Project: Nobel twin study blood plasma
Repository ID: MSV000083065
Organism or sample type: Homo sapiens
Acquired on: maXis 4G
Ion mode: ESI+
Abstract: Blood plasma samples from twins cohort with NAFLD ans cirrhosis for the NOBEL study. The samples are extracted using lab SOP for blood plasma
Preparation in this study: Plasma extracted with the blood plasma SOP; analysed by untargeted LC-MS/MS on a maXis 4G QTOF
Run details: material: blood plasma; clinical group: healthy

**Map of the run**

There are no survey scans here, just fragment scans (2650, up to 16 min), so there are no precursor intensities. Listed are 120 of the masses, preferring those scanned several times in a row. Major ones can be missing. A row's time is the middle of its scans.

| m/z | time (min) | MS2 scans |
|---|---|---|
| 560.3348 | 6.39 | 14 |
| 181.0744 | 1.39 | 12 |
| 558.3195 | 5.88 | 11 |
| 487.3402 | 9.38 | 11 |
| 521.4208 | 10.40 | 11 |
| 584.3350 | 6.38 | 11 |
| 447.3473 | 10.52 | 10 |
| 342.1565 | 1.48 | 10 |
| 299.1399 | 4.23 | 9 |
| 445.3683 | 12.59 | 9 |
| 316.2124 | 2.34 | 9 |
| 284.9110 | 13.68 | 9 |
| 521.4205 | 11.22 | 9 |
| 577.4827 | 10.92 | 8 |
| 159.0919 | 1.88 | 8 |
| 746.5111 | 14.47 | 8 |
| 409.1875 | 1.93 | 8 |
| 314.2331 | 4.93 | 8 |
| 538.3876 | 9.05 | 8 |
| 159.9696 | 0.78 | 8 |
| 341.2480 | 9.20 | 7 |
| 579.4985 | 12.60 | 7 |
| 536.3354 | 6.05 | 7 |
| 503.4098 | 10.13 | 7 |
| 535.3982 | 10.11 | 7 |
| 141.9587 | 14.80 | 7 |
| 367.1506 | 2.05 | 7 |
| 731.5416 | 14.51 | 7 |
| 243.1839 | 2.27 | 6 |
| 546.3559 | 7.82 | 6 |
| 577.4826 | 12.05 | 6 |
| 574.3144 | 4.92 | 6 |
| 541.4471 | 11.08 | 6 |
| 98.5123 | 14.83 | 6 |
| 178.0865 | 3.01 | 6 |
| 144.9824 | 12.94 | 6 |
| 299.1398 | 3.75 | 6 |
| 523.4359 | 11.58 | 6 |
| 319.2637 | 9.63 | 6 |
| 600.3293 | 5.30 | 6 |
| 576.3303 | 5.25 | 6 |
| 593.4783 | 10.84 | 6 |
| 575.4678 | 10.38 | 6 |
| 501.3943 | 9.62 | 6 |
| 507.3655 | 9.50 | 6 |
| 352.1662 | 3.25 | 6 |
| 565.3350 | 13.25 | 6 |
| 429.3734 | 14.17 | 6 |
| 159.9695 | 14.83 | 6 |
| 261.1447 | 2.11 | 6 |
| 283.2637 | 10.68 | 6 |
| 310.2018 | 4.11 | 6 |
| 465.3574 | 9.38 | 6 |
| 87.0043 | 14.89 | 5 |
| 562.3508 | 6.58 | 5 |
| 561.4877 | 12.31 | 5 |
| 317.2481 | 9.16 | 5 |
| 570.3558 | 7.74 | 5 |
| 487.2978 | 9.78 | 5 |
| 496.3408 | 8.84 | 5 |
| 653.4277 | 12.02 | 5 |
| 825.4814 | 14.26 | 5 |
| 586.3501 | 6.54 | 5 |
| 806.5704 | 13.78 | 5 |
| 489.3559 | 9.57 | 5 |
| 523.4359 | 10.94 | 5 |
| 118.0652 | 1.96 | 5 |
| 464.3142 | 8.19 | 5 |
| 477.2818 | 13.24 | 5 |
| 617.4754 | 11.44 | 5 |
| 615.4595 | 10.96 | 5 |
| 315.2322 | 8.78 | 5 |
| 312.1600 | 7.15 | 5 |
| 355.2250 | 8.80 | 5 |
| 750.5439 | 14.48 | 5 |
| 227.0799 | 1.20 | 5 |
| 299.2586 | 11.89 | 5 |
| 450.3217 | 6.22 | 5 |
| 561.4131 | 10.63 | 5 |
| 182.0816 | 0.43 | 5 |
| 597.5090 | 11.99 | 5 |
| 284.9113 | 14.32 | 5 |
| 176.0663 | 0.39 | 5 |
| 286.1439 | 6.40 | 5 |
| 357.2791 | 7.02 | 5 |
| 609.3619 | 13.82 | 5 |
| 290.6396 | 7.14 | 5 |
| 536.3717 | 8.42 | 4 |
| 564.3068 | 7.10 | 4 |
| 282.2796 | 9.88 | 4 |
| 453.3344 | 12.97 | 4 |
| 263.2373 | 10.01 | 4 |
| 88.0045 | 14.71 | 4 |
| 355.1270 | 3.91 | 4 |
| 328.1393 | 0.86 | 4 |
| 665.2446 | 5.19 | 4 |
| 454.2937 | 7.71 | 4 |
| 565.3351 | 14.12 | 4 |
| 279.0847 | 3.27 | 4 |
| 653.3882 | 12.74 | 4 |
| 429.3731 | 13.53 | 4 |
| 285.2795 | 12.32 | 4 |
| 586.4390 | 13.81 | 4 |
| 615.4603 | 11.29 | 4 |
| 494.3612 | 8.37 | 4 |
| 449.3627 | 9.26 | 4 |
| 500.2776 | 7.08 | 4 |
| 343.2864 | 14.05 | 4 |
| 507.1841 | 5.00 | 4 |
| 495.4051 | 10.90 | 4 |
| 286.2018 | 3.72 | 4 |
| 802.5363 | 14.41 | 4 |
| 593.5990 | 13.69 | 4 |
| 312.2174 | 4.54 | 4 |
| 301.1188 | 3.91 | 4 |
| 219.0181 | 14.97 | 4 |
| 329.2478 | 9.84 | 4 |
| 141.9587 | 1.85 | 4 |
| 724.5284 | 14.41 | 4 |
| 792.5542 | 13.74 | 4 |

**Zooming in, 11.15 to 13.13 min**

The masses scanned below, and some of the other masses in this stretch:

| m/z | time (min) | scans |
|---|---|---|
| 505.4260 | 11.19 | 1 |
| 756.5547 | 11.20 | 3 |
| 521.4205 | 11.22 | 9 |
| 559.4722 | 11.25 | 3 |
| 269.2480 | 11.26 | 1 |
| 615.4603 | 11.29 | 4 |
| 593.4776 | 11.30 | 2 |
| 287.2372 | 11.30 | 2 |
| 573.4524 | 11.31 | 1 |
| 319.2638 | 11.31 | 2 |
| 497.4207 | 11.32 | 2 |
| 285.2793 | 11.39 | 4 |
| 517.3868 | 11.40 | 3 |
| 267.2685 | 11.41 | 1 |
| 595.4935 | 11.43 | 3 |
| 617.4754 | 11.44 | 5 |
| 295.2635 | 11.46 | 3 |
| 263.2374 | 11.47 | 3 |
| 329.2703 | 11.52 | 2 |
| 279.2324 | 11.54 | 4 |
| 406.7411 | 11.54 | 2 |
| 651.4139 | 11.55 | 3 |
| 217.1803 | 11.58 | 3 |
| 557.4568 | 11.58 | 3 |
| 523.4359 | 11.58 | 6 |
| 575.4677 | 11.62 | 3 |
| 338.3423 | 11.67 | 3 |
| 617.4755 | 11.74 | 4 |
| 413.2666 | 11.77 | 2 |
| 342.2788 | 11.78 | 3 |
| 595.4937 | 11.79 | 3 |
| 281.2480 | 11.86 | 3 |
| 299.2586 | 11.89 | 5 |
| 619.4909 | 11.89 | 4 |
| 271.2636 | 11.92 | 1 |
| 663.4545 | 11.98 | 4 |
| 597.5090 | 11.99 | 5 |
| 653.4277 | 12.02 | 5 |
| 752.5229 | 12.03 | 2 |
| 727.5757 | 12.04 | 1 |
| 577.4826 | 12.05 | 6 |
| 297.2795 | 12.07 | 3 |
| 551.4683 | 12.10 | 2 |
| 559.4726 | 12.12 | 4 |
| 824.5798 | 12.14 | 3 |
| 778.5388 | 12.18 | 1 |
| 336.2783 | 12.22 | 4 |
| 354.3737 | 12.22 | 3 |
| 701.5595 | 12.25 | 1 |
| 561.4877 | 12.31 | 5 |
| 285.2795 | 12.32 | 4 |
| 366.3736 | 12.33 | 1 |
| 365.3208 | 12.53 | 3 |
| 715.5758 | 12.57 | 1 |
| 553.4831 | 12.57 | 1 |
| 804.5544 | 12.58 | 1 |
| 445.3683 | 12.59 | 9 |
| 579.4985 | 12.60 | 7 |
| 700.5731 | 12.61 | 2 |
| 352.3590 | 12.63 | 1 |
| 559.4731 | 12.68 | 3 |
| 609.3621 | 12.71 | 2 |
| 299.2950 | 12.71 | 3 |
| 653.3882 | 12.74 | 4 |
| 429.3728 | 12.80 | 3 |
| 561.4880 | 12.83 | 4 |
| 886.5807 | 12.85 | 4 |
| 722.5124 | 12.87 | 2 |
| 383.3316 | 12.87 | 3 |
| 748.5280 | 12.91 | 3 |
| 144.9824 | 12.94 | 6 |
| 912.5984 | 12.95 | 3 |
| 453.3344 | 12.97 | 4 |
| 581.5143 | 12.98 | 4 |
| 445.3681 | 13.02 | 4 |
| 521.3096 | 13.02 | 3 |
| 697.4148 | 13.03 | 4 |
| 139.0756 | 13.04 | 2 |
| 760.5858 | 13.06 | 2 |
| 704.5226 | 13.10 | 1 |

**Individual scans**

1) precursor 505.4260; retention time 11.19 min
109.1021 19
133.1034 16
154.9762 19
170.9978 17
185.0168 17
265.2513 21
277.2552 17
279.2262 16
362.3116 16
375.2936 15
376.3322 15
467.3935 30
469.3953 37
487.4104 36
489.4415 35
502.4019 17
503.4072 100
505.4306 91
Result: Formula: undetermined. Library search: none.

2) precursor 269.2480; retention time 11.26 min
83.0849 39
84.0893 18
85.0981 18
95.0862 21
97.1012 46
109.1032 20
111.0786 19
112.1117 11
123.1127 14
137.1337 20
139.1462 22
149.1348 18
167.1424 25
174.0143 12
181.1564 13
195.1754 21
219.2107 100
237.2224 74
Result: Ion C17H33O2+, likely [M+H]+ of C17H32O2; structure open. Confidence 0.75.
Peak formulas, by exact mass:
- 83.0849: C6H11+ (C11H22O2 lost)
- 95.0862: C7H11+ (C10H22O2 lost)
- 97.1012: C7H13+ (C10H20O2 lost)
- 167.1424: C11H19O+ (C6H14O lost)
- 195.1754: C13H23O+ (C4H10O lost)
- 219.2107: C16H27+
- 237.2224: C16H29O+ (CH4O lost)

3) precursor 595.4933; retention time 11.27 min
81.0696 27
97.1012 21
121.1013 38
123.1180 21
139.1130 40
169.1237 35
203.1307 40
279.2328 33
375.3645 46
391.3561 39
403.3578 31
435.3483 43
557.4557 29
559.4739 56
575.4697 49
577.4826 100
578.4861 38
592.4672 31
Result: Ion formula probably C36H67O6+. Confidence 0.90.
Peak formulas, by exact mass:
- 81.0696: C6H9+
- 97.1012: C7H13+
- 121.1013: C9H13+
- 279.2328: C18H31O2+
- 391.3561: C26H47O2+
- 403.3578: C27H47O2+ (C9H20O4 lost)
- 435.3483: C27H47O4+ (C9H20O2 lost)
- 559.4739: C36H63O4+ (2 H2O lost)
- 577.4826: C36H65O5+ (H2O lost)

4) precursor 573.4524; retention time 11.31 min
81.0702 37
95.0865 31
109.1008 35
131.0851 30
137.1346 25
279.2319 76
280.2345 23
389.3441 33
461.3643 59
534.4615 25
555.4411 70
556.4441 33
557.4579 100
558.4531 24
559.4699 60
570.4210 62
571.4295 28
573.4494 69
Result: Ion formula probably C36H61O5+.

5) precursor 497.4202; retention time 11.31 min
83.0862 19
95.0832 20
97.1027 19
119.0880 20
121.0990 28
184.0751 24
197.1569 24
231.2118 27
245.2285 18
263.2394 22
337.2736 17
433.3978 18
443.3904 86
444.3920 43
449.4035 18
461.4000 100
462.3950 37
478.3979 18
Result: Ion formula probably C30H57O5+.

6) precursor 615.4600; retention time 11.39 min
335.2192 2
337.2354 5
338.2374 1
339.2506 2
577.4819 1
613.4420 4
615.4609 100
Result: Ion C36H64NaO6+, likely [M+Na]+ of C36H64O6; structure open. Confidence 0.81.
Peak formulas, by exact mass:
- 335.2192: C18H32NaO4+
- 337.2354: C18H34NaO4+
- 339.2506: C18H36NaO4+
- 615.4609: precursor

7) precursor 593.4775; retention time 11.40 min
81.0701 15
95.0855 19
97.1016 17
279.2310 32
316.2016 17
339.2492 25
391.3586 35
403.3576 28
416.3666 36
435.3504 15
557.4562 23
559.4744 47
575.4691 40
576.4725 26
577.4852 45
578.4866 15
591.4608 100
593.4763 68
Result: Elutes with scan 6, and the two masses fit one molecule, C36H64O6, as [M+Na]+ there and [M+H]+ here. The ion is then C36H65O6+.

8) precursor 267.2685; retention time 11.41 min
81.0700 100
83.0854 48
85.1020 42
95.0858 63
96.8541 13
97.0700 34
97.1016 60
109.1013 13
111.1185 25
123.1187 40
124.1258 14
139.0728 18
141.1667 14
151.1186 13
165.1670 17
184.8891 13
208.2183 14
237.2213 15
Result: Ion formula C18H35O+; adduct and structure open. Confidence 1.00.
Peak formulas, by exact mass:
- 81.0700: C6H9+ (C12H26O lost)
- 83.0854: C6H11+ (C12H24O lost)
- 85.1020: C6H13+ (C12H22O lost)
- 95.0858: C7H11+ (C11H24O lost)
- 97.1016: C7H13+ (C11H22O lost)
- 109.1013: C8H13+ (C10H22O lost)
- 237.2213: C16H29O+ (C2H6 lost)

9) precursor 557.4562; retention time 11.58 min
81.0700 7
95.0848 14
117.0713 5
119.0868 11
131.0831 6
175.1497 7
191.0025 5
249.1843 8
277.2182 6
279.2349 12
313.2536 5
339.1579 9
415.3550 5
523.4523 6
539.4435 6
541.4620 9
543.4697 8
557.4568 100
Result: Ion formula probably C36H61O4+.

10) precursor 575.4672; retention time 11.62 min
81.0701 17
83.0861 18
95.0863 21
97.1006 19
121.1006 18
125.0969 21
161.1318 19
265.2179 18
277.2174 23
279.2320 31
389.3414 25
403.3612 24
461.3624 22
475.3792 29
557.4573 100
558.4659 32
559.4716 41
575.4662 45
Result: Ion formula probably C36H63O5+. Confidence 0.73.
Peak formulas, by exact mass:
- 81.0701: C6H9+
- 83.0861: C6H11+
- 95.0863: C7H11+
- 97.1006: C7H13+
- 121.1006: C9H13+
- 125.0969: C8H13O+
- 161.1318: C12H17+
- 277.2174: C18H29O2+
- 279.2320: C18H31O2+
- 389.3414: C26H45O2+ (C10H18O3 lost)
- 461.3624: C29H49O4+ (C7H14O lost)
- 475.3792: C30H51O4+ (C6H12O lost)
- 557.4573: C36H61O4+ (H2O lost)
- 558.4659: C36H62O4+•
- 575.4662: precursor

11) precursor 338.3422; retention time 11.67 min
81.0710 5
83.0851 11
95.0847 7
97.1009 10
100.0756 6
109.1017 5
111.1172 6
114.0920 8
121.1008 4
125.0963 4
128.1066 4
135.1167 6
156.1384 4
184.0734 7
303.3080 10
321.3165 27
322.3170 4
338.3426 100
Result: Ion C22H44NO+, likely [M+H]+ of C22H43NO; structure open. Confidence 0.99.
Peak formulas, by exact mass:
- 83.0851: C6H11+
- 95.0847: C7H11+
- 97.1009: C7H13+
- 100.0756: C5H10NO+
- 109.1017: C8H13+
- 111.1172: C8H15+
- 114.0920: C6H12NO+
- 121.1008: C9H13+
- 125.0963: C8H13O+
- 128.1066: C7H14NO+
- 135.1167: C10H15+
- 156.1384: C9H18NO+ (C13H26 lost)
- 321.3165: C22H41O+ (NH3 lost)
- 338.3426: precursor

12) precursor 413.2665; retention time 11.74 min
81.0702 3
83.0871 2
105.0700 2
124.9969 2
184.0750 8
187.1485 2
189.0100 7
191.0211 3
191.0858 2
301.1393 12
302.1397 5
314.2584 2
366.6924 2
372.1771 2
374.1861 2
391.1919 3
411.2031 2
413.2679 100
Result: Low-mass fragments fit 105.0700 C8H9+, 81.0702 C6H9+. Formula: undetermined. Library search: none.

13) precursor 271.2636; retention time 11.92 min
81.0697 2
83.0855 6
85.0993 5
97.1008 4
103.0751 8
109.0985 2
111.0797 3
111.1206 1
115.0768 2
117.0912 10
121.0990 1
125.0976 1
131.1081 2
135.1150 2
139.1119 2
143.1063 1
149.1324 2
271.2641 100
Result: Ion C17H35O2+, likely [M+H]+ of C17H34O2; structure open. Confidence 0.95. Class: Fatty Acyls.
Possible structures for C17H34O2 [M+H]+ (probability):
- Methyl hexadecanoate, CCCCCCCCCCCCCCCC(=O)OC 0.18
- none of these 0.82
Peak formulas, by exact mass:
- 81.0697: C6H9+
- 83.0855: C6H11+ (C11H24O2 lost)
- 97.1008: C7H13+ (C10H22O2 lost)
- 103.0751: C5H11O2+ (C12H24 lost)
- 111.0797: C7H11O+
- 117.0912: C6H13O2+ (C11H22 lost)
- 139.1119: C9H15O+
- 143.1063: C8H15O2+ (C9H20 lost)
- 149.1324: C11H17+
- 271.2641: precursor

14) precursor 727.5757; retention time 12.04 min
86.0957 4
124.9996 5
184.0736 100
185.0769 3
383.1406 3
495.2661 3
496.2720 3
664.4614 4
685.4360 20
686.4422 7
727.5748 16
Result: Level 3: SM 36:3;O2 | C41H79N2O6P | [M+H]+.
Peak formulas, by exact mass:
- 124.9996: C2H6O4P+
- 184.0736: C5H15NO4P+
- 727.5748: precursor

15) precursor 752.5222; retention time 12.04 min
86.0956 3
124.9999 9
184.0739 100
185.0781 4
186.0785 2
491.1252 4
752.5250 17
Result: Level 3: PC 34:5 | C42H74NO8P | [M+H]+.
Peak formulas, by exact mass:
- 124.9999: C2H6O4P+
- 184.0739: C5H15NO4P+
- 752.5250: precursor

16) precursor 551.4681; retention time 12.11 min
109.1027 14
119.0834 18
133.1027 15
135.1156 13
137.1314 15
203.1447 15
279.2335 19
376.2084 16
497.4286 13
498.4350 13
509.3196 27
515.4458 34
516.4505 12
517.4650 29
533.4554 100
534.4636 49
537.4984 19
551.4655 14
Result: Ion formula probably C34H63O5+.

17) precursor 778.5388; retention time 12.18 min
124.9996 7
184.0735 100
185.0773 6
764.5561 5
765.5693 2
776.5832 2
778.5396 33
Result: PC 36:6, C44H76NO8P, [M+H]+; phosphatidylcholine by its class-specific fragments. Only the total of carbons and double bonds is known.
Peak formulas, by exact mass:
- 124.9996: C2H6O4P+
- 184.0735: C5H15NO4P+
- 778.5396: precursor

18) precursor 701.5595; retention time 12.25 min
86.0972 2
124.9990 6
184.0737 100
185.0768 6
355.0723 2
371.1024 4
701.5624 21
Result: Fragments are those of a sphingomyelin. Mass fits SM 34:2;O2, C39H77N2O6P, as [M+H]+. Sum composition; the individual chains are not resolved.
Peak formulas, by exact mass:
- 184.0737: C5H15NO4P+
- 701.5624: precursor

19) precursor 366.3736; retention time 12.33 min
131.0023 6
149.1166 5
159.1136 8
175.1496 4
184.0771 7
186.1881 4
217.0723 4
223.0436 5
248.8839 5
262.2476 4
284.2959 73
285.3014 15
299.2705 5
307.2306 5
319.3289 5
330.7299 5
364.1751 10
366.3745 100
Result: Ion formula C24H48NO+; adduct and structure open. Confidence 0.94.
Peak formulas, by exact mass:
- 284.2959: C18H38NO+ (C6H10 lost)
- 366.3745: precursor

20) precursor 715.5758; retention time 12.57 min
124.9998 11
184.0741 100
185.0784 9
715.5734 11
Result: Lipid: SM 35:2;O2 (C40H79N2O6P, [M+H]+).
Peak formulas, by exact mass:
- 124.9998: C2H6O4P+
- 184.0741: C5H15NO4P+
- 715.5734: precursor

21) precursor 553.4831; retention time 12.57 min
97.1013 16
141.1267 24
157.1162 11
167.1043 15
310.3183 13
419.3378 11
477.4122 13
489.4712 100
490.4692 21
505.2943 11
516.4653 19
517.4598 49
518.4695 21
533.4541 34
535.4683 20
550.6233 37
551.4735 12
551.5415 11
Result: Ion formula probably C34H65O5+.

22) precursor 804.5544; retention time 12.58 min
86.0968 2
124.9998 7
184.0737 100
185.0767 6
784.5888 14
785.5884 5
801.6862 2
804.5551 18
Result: [M+H]+ of PC 38:7, C46H78NO8P (rule-based lipid annotation).
Peak formulas, by exact mass:
- 124.9998: C2H6O4P+
- 184.0737: C5H15NO4P+
- 804.5551: precursor

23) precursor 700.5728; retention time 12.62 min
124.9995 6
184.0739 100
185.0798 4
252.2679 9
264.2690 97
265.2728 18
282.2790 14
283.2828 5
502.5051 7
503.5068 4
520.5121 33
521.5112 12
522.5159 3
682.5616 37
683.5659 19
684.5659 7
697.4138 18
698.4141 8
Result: Lipid: HexCer 18:1;O2/16:0 (C40H77NO8, [M+H]+).
Peak formulas, by exact mass:
- 252.2679: C17H34N+
- 264.2690: C18H34N+
- 282.2790: C18H36NO+
- 682.5616: C40H76NO7+ (H2O lost)

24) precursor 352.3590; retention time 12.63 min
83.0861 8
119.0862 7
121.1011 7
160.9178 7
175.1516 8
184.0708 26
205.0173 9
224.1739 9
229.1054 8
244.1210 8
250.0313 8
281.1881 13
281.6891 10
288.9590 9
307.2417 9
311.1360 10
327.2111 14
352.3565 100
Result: Low-mass fragments fit 121.1011 C9H13+, 119.0862 C9H11+, 83.0861 C6H11+. Formula: undetermined. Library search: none.

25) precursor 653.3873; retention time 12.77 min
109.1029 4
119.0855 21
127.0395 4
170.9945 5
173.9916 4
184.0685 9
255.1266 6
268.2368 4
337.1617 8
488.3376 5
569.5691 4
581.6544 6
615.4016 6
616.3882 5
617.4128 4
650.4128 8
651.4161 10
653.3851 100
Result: Low-mass fragments fit 127.0395 C6H7O3+, 119.0855 C9H11+. Formula: undetermined. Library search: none.

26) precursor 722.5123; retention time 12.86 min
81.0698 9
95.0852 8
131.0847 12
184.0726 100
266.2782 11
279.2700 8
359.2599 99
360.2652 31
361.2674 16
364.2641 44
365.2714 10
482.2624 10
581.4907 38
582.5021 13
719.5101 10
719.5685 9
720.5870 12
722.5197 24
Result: Ion formula C41H73NO7P+; adduct and structure open. Confidence 1.00. Class: Glycerophospholipids.
Peak formulas, by exact mass:
- 81.0698: C6H9+
- 95.0852: C7H11+
- 131.0847: C10H11+
- 184.0726: C5H15NO4P+
- 364.2641: C25H34NO+
- 582.5021: C35H69NO3P+ (C6H4O4 lost)
- 722.5197: precursor

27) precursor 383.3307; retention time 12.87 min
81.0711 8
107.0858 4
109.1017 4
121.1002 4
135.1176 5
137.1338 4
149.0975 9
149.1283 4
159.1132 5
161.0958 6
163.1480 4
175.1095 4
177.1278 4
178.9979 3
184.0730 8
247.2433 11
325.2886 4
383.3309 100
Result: Low-mass fragments fit 163.1480 C12H19+, 159.1132 C7H15N2O2+, 149.1283 C6H17N2O2+, 109.1017 C8H13+, 107.0858 C8H11+. Formula: undetermined. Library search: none.

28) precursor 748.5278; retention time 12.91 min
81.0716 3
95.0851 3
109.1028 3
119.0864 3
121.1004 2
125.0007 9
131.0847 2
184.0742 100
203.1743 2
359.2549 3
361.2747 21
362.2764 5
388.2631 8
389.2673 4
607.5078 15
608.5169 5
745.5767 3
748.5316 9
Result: Ion formula probably C43H75NO7P+. Confidence 0.86. Class: Glycerophospholipids.
Peak formulas, by exact mass:
- 125.0007: C2H6O4P+
- 184.0742: C5H15NO4P+
- 361.2747: C23H37O3+
- 388.2631: C27H34NO+
- 608.5169: C37H71NO3P+ (C6H4O4 lost)
- 748.5316: precursor

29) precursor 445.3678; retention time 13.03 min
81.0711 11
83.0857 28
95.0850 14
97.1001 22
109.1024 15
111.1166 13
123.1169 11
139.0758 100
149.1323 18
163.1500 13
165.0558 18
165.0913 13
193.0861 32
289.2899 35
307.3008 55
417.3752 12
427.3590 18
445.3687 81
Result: Ion formula C29H49O3+; adduct and structure open. Confidence 0.91.
Peak formulas, by exact mass:
- 83.0857: C6H11+
- 95.0850: C7H11+
- 111.1166: C8H15+
- 123.1169: C9H15+
- 139.0758: C8H11O2+
- 149.1323: C11H17+
- 165.0913: C10H13O2+
- 193.0861: C11H13O3+
- 289.2899: C21H37+ (C8H12O3 lost)
- 307.3008: C21H39O+ (C8H10O2 lost)
- 427.3590: C29H47O2+ (H2O lost)
- 445.3687: precursor

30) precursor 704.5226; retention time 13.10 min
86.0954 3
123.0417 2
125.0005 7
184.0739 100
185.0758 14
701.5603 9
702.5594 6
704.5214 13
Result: Lipid: PC 30:1 (C38H74NO8P, [M+H]+).
Peak formulas, by exact mass:
- 125.0005: C2H6O4P+
- 184.0739: C5H15NO4P+
- 704.5214: precursor

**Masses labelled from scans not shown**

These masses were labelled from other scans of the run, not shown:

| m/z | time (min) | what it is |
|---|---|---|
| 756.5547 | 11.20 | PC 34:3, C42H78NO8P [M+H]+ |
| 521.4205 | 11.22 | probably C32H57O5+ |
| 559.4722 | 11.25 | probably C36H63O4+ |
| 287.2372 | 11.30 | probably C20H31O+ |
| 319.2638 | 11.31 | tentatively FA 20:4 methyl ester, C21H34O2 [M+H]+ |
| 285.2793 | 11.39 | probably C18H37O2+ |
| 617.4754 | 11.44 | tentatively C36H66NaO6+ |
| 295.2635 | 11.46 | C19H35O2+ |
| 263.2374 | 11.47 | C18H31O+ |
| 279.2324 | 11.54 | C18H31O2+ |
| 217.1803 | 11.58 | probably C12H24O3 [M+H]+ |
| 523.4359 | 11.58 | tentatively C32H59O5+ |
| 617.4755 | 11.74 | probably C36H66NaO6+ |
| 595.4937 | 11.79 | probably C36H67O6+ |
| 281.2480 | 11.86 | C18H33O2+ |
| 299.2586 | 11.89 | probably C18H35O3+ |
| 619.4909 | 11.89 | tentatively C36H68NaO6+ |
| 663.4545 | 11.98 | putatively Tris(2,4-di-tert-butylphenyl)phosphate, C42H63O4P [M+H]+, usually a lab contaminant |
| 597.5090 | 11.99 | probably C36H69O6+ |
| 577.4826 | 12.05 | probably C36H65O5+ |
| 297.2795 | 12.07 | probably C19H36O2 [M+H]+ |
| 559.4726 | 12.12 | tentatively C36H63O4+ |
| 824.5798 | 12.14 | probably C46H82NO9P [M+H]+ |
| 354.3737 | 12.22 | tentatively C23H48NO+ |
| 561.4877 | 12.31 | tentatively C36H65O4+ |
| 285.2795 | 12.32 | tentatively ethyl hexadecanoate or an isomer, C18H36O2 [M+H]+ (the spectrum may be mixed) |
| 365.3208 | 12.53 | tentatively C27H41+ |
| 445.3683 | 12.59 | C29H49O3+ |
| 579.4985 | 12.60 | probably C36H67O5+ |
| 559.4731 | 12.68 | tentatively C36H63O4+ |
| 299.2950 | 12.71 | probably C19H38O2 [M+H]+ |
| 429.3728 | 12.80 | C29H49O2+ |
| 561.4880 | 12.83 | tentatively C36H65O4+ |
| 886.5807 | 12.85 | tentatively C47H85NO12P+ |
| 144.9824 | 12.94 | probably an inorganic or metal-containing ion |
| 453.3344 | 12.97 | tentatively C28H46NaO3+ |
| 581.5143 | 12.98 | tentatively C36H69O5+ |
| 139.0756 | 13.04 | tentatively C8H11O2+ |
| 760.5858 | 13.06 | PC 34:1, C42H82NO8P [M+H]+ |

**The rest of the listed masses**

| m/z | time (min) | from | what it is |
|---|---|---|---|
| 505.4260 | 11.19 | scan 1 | unlabelled |
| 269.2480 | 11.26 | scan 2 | probably C17H32O2 [M+H]+ |
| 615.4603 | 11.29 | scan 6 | probably C36H64O6 [M+Na]+ |
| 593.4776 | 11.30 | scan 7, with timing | probably [M+H]+ of the molecule that gives 615.4603 (C36H64O6) |
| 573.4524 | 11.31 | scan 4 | tentatively C36H61O5+ |
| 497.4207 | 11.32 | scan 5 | tentatively C30H57O5+ |
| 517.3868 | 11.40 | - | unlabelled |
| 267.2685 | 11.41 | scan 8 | C18H35O+ |
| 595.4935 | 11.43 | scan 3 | tentatively C36H67O6+ |
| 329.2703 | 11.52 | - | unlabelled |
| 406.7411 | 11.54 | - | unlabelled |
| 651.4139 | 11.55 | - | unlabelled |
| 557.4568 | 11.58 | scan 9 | tentatively C36H61O4+ |
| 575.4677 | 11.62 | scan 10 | tentatively C36H63O5+ |
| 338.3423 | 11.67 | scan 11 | probably C22H43NO [M+H]+ |
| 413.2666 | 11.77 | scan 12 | unlabelled |
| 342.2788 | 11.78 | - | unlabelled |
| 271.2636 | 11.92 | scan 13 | probably C17H34O2 [M+H]+ |
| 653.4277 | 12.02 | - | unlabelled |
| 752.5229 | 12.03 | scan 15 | PC 34:5, C42H74NO8P [M+H]+ |
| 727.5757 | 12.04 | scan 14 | SM 36:3;O2, C41H79N2O6P [M+H]+ |
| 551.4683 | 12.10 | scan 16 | tentatively C34H63O5+ |
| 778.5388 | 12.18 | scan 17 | PC 36:6, C44H76NO8P [M+H]+ |
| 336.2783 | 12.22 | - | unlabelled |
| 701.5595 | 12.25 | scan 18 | SM 34:2;O2, C39H77N2O6P [M+H]+ |
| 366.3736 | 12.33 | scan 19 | C24H48NO+ |
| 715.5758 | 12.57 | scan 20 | SM 35:2;O2, C40H79N2O6P [M+H]+ |
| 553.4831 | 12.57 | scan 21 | tentatively C34H65O5+ |
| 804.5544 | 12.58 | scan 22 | PC 38:7, C46H78NO8P [M+H]+ |
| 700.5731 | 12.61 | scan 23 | HexCer 18:1;O2/16:0, C40H77NO8 [M+H]+ |
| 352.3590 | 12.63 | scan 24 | unlabelled |
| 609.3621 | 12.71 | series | likely a PEG-type polymer or detergent, one of a series with steps of C2H4O |
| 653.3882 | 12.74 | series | likely a PEG-type polymer or detergent, one of a series with steps of C2H4O |
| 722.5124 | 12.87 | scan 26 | C41H73NO7P+ |
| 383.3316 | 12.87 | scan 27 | unlabelled |
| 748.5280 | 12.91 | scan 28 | tentatively C43H75NO7P+ |
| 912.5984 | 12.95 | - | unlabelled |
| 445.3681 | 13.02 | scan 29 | C29H49O3+ |
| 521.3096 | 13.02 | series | likely a PEG-type polymer or detergent, one of a series with steps of C2H4O |
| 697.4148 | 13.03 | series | likely a PEG-type polymer or detergent, one of a series with steps of C2H4O |
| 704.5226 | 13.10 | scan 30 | PC 30:1, C38H74NO8P [M+H]+ |

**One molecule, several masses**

- At 11.29 min, 2 masses probably come from one molecule, C36H64O6: 615.4603 [M+Na]+ and 593.4776 [M+H]+.